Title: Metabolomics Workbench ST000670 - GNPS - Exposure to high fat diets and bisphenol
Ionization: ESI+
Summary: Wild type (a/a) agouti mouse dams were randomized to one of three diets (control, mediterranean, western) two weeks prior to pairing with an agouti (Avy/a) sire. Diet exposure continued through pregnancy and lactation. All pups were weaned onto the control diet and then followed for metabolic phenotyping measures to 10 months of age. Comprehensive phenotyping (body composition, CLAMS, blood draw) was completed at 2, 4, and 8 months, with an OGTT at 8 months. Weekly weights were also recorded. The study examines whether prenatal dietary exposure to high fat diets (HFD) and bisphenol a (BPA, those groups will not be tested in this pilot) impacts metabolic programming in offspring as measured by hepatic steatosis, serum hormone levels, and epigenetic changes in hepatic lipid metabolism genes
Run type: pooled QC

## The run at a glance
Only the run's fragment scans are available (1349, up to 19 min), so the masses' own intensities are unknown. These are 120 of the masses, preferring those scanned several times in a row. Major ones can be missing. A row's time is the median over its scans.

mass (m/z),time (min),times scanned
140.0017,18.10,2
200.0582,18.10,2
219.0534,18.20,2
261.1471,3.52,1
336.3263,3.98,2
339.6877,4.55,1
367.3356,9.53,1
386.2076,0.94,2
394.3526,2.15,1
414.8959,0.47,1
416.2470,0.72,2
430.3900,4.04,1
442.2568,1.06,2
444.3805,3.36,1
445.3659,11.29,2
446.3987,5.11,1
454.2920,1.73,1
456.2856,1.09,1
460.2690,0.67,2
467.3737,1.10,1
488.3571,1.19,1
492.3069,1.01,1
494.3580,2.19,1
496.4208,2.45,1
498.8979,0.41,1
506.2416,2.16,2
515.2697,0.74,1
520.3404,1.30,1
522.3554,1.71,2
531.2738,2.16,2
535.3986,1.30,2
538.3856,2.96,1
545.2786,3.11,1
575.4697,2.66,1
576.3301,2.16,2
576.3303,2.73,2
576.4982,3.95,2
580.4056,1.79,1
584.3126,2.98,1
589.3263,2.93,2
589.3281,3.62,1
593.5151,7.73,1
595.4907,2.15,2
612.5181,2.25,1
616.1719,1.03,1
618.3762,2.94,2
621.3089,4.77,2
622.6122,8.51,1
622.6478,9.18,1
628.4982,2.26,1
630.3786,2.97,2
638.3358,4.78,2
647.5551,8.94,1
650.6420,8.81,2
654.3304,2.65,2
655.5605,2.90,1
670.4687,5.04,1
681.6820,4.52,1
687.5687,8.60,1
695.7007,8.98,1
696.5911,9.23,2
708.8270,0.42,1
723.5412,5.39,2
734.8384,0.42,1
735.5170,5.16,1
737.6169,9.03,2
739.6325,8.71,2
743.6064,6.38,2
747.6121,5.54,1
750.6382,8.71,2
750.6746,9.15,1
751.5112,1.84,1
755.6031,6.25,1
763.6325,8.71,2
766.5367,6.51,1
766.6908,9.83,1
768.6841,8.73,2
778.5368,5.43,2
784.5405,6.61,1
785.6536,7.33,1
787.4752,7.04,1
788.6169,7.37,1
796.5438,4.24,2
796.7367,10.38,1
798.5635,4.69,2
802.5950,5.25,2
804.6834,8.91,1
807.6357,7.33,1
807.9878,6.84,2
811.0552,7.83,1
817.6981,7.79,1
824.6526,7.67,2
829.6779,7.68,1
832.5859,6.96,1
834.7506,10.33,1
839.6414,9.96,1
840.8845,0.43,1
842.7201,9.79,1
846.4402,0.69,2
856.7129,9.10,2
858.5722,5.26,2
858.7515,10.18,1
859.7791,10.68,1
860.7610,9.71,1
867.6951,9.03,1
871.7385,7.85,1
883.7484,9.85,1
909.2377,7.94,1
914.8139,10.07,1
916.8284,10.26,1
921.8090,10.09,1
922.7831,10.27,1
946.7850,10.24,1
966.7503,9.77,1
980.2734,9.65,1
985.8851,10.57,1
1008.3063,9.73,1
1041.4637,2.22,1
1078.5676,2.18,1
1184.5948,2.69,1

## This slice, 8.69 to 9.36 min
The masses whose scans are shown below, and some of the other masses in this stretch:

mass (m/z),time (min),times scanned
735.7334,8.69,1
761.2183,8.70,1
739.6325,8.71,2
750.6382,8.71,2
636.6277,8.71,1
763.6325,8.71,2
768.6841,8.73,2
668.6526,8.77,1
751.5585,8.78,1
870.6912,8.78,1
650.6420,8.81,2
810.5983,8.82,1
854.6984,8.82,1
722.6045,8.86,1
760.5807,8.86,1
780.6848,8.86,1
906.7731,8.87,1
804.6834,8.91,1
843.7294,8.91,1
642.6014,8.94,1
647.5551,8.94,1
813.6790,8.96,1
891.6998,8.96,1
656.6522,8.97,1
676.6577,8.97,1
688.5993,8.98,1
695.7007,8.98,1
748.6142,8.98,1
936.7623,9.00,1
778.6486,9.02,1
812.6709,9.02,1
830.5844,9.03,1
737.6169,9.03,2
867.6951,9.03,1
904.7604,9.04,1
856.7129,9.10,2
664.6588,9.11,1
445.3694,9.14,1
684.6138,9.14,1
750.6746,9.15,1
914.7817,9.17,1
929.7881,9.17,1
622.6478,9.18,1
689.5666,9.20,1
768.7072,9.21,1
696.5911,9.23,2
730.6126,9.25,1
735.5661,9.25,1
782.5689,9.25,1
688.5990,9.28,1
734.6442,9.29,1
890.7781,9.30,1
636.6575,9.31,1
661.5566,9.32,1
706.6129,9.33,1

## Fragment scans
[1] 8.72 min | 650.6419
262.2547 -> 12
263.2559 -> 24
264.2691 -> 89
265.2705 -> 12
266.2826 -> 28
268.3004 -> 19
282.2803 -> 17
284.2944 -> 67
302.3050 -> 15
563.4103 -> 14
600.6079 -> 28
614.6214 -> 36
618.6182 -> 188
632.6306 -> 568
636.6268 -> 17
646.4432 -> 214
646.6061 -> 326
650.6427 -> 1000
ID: Ion C42H84NO3+, likely [M+H]+ of C42H83NO3; structure open. This scan alone may not settle the call. (p = 0.91).
Annotated peaks: 264.2691: C18H34N+; 266.2826: C18H36N+; 284.2944: C18H38NO+; 600.6079: C41H78NO+; 614.6214: C42H80NO+ (loss of 2 H2O); 618.6182: C41H80NO2+ (loss of CH4O); 632.6306: C42H82NO2+ (loss of H2O); 650.6427: C42H84NO3+ precursor

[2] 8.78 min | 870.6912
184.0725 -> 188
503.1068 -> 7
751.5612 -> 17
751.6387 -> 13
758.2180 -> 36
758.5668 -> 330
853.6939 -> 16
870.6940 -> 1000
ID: phosphatidylcholine; PC 42:2; C50H96NO8P; [M+H]+.
Annotated peaks: 184.0725: C5H15NO4P+; 758.5668: C42H81NO8P+; 870.6940: C50H97NO8P+ precursor

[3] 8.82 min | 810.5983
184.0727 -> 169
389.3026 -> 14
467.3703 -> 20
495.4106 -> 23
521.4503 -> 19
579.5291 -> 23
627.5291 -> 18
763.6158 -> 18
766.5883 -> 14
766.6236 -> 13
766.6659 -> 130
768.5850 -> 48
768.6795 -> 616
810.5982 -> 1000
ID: Best ion formula, uncertain: C46H85NO8P+.

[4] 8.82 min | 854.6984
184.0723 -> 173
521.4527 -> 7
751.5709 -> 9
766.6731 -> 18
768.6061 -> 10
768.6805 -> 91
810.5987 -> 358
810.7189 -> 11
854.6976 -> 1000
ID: Best ion formula, uncertain: C50H97NO7P+. This scan alone may not settle the call.

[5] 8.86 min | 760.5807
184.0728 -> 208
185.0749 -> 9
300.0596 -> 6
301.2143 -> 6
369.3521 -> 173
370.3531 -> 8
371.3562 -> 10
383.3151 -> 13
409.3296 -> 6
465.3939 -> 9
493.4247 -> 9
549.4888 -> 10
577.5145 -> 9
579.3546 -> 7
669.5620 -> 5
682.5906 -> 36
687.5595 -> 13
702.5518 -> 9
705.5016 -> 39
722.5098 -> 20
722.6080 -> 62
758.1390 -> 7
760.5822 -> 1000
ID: phosphatidylcholine; PC 34:1; C42H82NO8P; [M+H]+.
Annotated peaks: 184.0728: C5H15NO4P+; 369.3521: C27H45+; 383.3151: C23H43O4+; 465.3939: C29H53O4+; 493.4247: C31H57O4+; 549.4888: C35H65O4+; 682.5906: C41H81NO4P+ (loss of CH2O4); 760.5822: C42H83NO8P+ precursor

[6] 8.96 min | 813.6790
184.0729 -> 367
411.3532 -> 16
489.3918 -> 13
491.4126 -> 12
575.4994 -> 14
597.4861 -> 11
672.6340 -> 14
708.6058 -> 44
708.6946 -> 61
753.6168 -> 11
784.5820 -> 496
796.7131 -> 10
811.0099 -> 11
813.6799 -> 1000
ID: [M+H]+ of SM 42:2;O2, C47H93N2O6P (rule-based lipid annotation). Sum composition; the individual chains are not resolved.
Annotated peaks: 184.0729: C5H15NO4P+; 708.6058: C43H83NO4P+; 813.6799: C47H94N2O6P+ precursor

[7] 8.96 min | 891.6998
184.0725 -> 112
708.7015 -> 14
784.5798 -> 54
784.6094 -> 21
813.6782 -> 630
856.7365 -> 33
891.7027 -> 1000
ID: Best ion formula, uncertain: C55H96NaO7+.

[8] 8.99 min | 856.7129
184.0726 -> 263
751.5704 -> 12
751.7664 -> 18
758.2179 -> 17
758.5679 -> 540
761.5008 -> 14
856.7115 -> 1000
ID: Best ion formula, uncertain: C50H99NO7P+.

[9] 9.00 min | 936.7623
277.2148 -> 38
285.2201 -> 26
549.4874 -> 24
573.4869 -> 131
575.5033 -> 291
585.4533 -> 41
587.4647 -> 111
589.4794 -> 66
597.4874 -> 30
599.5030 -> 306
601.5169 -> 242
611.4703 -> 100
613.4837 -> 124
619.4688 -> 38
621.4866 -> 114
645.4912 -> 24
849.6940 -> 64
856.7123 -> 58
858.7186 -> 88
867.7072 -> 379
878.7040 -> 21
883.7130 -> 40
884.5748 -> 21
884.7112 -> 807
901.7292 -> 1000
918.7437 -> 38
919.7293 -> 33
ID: Best ion formula, uncertain: C57H103NNaO7+. This ion alone may not settle the call. (p = 0.76).
Annotated peaks: 611.4703: C39H63O5+; 621.4866: C39H66NaO4+

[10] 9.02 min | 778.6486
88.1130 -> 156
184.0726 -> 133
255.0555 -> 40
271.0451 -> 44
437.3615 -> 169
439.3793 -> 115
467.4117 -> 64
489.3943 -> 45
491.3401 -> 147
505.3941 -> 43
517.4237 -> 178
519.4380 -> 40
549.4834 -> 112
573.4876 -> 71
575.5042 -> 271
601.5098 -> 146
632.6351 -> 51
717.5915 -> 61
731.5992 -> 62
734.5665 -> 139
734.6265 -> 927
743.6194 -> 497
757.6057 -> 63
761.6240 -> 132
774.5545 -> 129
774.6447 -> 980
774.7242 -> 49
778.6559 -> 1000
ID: Precursor loses NH3 to 761.6240. Low-mass fragments fit 88.1130 C5H14N+. No formula scored well. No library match.

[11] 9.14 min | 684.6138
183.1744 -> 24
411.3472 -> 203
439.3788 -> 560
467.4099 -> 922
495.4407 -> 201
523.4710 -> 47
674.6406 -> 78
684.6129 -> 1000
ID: [M+NH4]+ of TG 38:0, C41H78O6 (rule-based lipid annotation).
Annotated peaks: 411.3472: C25H47O4+; 439.3788: C27H51O4+; 467.4099: C29H55O4+; 495.4407: C31H59O4+; 523.4710: C33H63O4+; 684.6129: C41H82NO6+ precursor

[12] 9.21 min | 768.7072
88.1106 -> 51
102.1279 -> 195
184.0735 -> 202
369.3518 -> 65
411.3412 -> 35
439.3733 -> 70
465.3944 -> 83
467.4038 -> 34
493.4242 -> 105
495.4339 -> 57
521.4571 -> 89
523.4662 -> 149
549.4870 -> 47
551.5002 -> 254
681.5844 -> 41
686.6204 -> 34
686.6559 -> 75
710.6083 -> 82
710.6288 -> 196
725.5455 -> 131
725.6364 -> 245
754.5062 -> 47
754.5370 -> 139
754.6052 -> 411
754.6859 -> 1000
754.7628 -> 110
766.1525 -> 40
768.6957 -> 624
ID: Best ion formula, uncertain: C47H94NO6+.

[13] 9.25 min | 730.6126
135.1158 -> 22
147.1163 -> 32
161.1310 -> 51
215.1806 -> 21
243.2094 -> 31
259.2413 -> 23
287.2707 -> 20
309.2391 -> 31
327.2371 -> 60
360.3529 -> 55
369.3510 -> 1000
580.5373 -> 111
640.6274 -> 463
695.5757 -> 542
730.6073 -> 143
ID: Tentatively the lipid CE 22:6;O (C49H76O3, [M+NH4]+). (p = 0.67).
Annotated peaks: 369.3510: C27H45+; 695.5757: C49H75O2+ (loss of H2O + NH3); 730.6073: C49H80NO3+ precursor

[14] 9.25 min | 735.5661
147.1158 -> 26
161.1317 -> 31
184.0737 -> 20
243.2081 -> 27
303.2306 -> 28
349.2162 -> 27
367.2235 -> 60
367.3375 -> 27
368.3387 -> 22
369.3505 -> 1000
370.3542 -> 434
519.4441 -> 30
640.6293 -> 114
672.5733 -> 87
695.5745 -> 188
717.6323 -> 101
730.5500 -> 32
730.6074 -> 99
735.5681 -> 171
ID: Appears at about the same time as scan 13, and together they fit one molecule, C49H76O3, as [M+NH4]+ there and [M+Na]+ here. Tentatively the lipid CE 22:6;O (C49H76O3, [M+Na]+). This ion alone may not settle the call. (p = 0.64).
Annotated peaks: 367.2235: C22H32NaO3+; 735.5681: C49H76NaO3+ precursor

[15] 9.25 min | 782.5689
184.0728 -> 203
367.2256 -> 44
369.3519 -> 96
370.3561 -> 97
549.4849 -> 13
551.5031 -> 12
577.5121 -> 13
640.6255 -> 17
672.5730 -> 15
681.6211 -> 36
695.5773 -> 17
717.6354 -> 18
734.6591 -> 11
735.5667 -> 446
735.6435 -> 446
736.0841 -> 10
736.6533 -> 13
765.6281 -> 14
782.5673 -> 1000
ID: Best ion formula, uncertain: C44H81NO8P+.

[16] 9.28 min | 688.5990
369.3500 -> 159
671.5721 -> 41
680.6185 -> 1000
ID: Best ion formula, uncertain: C47H78NO2+. This scan alone may not settle the call. Much of the strong signal is not assigned to this ion.

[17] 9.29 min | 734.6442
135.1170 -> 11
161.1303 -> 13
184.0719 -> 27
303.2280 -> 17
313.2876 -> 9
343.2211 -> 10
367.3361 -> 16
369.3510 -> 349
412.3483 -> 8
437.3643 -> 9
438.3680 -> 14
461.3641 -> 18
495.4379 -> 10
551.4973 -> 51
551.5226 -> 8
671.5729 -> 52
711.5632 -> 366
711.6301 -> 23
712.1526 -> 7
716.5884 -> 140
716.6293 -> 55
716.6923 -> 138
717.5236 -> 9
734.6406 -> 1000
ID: The ion is C49H84NO3+. This scan alone may not settle the call.

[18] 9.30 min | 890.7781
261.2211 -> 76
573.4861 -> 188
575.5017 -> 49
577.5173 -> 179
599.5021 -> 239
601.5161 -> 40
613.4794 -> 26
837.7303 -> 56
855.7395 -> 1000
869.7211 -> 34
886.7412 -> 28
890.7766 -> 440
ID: Ion C55H104NO7+, likely [M+NH4]+ of C55H100O7; structure open. (p = 0.99).
Annotated peaks: 261.2211: C18H29O+; 573.4861: C37H65O4+; 575.5017: C37H67O4+; 577.5173: C37H69O4+; 837.7303: C55H97O5+ (loss of 2 H2O + NH3); 855.7395: C55H99O6+ (loss of H2O + NH3); 890.7766: C55H104NO7+ precursor

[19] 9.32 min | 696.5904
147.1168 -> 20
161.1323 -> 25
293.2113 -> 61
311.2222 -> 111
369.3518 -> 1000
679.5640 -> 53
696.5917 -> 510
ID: Ion C45H78NO4+, likely [M+NH4]+ of C45H74O4; structure open. (p = 0.99). Likely class: Steroids and steroid derivatives.
Annotated peaks: 293.2113: C18H29O3+; 311.2222: C18H31O4+; 369.3518: C27H45+; 679.5640: C45H75O4+ (loss of NH3); 696.5917: C45H78NO4+ precursor

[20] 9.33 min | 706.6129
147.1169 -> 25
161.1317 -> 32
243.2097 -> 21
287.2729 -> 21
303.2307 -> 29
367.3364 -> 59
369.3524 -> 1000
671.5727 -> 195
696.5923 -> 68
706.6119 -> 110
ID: Lipid CE 20:4;O (C47H76O3, [M+NH4]+); chains and positions are not fixed. (p = 0.99).
Annotated peaks: 367.3364: C27H43+; 369.3524: C27H45+; 671.5727: C47H75O2+ (loss of H2O + NH3); 706.6119: C47H80NO3+ precursor

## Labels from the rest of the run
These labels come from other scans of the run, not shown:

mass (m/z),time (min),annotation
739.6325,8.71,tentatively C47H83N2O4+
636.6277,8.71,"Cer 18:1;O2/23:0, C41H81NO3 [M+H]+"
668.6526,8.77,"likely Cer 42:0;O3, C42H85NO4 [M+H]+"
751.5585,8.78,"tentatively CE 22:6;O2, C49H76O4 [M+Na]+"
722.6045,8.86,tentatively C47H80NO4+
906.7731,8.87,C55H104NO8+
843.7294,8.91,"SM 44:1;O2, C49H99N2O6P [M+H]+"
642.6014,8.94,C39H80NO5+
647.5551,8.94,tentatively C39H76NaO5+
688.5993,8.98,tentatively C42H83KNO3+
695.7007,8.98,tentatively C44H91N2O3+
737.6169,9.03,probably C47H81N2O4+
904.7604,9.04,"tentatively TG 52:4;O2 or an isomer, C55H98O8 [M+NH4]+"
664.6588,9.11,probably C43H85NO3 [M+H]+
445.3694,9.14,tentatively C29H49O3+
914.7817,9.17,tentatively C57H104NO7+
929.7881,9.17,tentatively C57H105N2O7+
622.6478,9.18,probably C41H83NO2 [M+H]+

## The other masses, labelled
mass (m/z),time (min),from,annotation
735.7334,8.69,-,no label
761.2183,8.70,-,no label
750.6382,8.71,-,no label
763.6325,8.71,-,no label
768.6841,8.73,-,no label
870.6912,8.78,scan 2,"PC 42:2, C50H96NO8P [M+H]+"
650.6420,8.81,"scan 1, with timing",probably [M+H-H2O]+ of the molecule that gives 668.6526 (likely Cer 42:0;O3)
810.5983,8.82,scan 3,tentatively C46H85NO8P+
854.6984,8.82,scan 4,tentatively C50H97NO7P+
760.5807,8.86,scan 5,"PC 34:1, C42H82NO8P [M+H]+"
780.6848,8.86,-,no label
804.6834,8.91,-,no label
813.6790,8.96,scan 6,"SM 42:2;O2, C47H93N2O6P [M+H]+"
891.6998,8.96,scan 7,tentatively C55H96NaO7+
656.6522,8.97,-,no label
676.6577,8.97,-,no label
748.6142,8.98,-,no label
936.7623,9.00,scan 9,tentatively C57H103NNaO7+
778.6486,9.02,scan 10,no label
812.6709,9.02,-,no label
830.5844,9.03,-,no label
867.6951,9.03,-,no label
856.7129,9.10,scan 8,tentatively C50H99NO7P+
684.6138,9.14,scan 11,"TG 38:0, C41H78O6 [M+NH4]+"
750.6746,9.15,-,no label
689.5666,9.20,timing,probably [M+Na]+ of the molecule that gives 684.6138 (TG 38:0)
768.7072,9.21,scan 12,tentatively C47H94NO6+
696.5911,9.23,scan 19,probably C45H74O4 [M+NH4]+
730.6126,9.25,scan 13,"tentatively CE 22:6;O, C49H76O3 [M+NH4]+"
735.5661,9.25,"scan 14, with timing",probably [M+Na]+ of the molecule that gives 730.6126 (tentatively CE 22:6;O)
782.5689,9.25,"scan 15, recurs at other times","tentatively C44H81NO8P+ (perhaps background, or a peak's tail)"
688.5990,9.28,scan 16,tentatively C47H78NO2+ (the spectrum may be mixed)
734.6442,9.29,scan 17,probably C49H84NO3+
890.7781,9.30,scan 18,probably C55H100O7 [M+NH4]+
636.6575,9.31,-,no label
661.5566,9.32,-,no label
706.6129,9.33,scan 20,"CE 20:4;O, C47H76O3 [M+NH4]+"

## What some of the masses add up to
- At 8.77 min, 2 masses probably come from one molecule, likely Cer 42:0;O3 (C42H85NO4): 668.6526 [M+H]+ and 650.6420 [M+H-H2O]+.
- At 9.14 min, 2 masses probably come from one molecule, TG 38:0 (C41H78O6): 684.6138 [M+NH4]+ and 689.5666 [M+Na]+.
- At 9.25 min, 2 masses probably come from one molecule, tentatively CE 22:6;O (C49H76O3): 730.6126 [M+NH4]+ and 735.5661 [M+Na]+.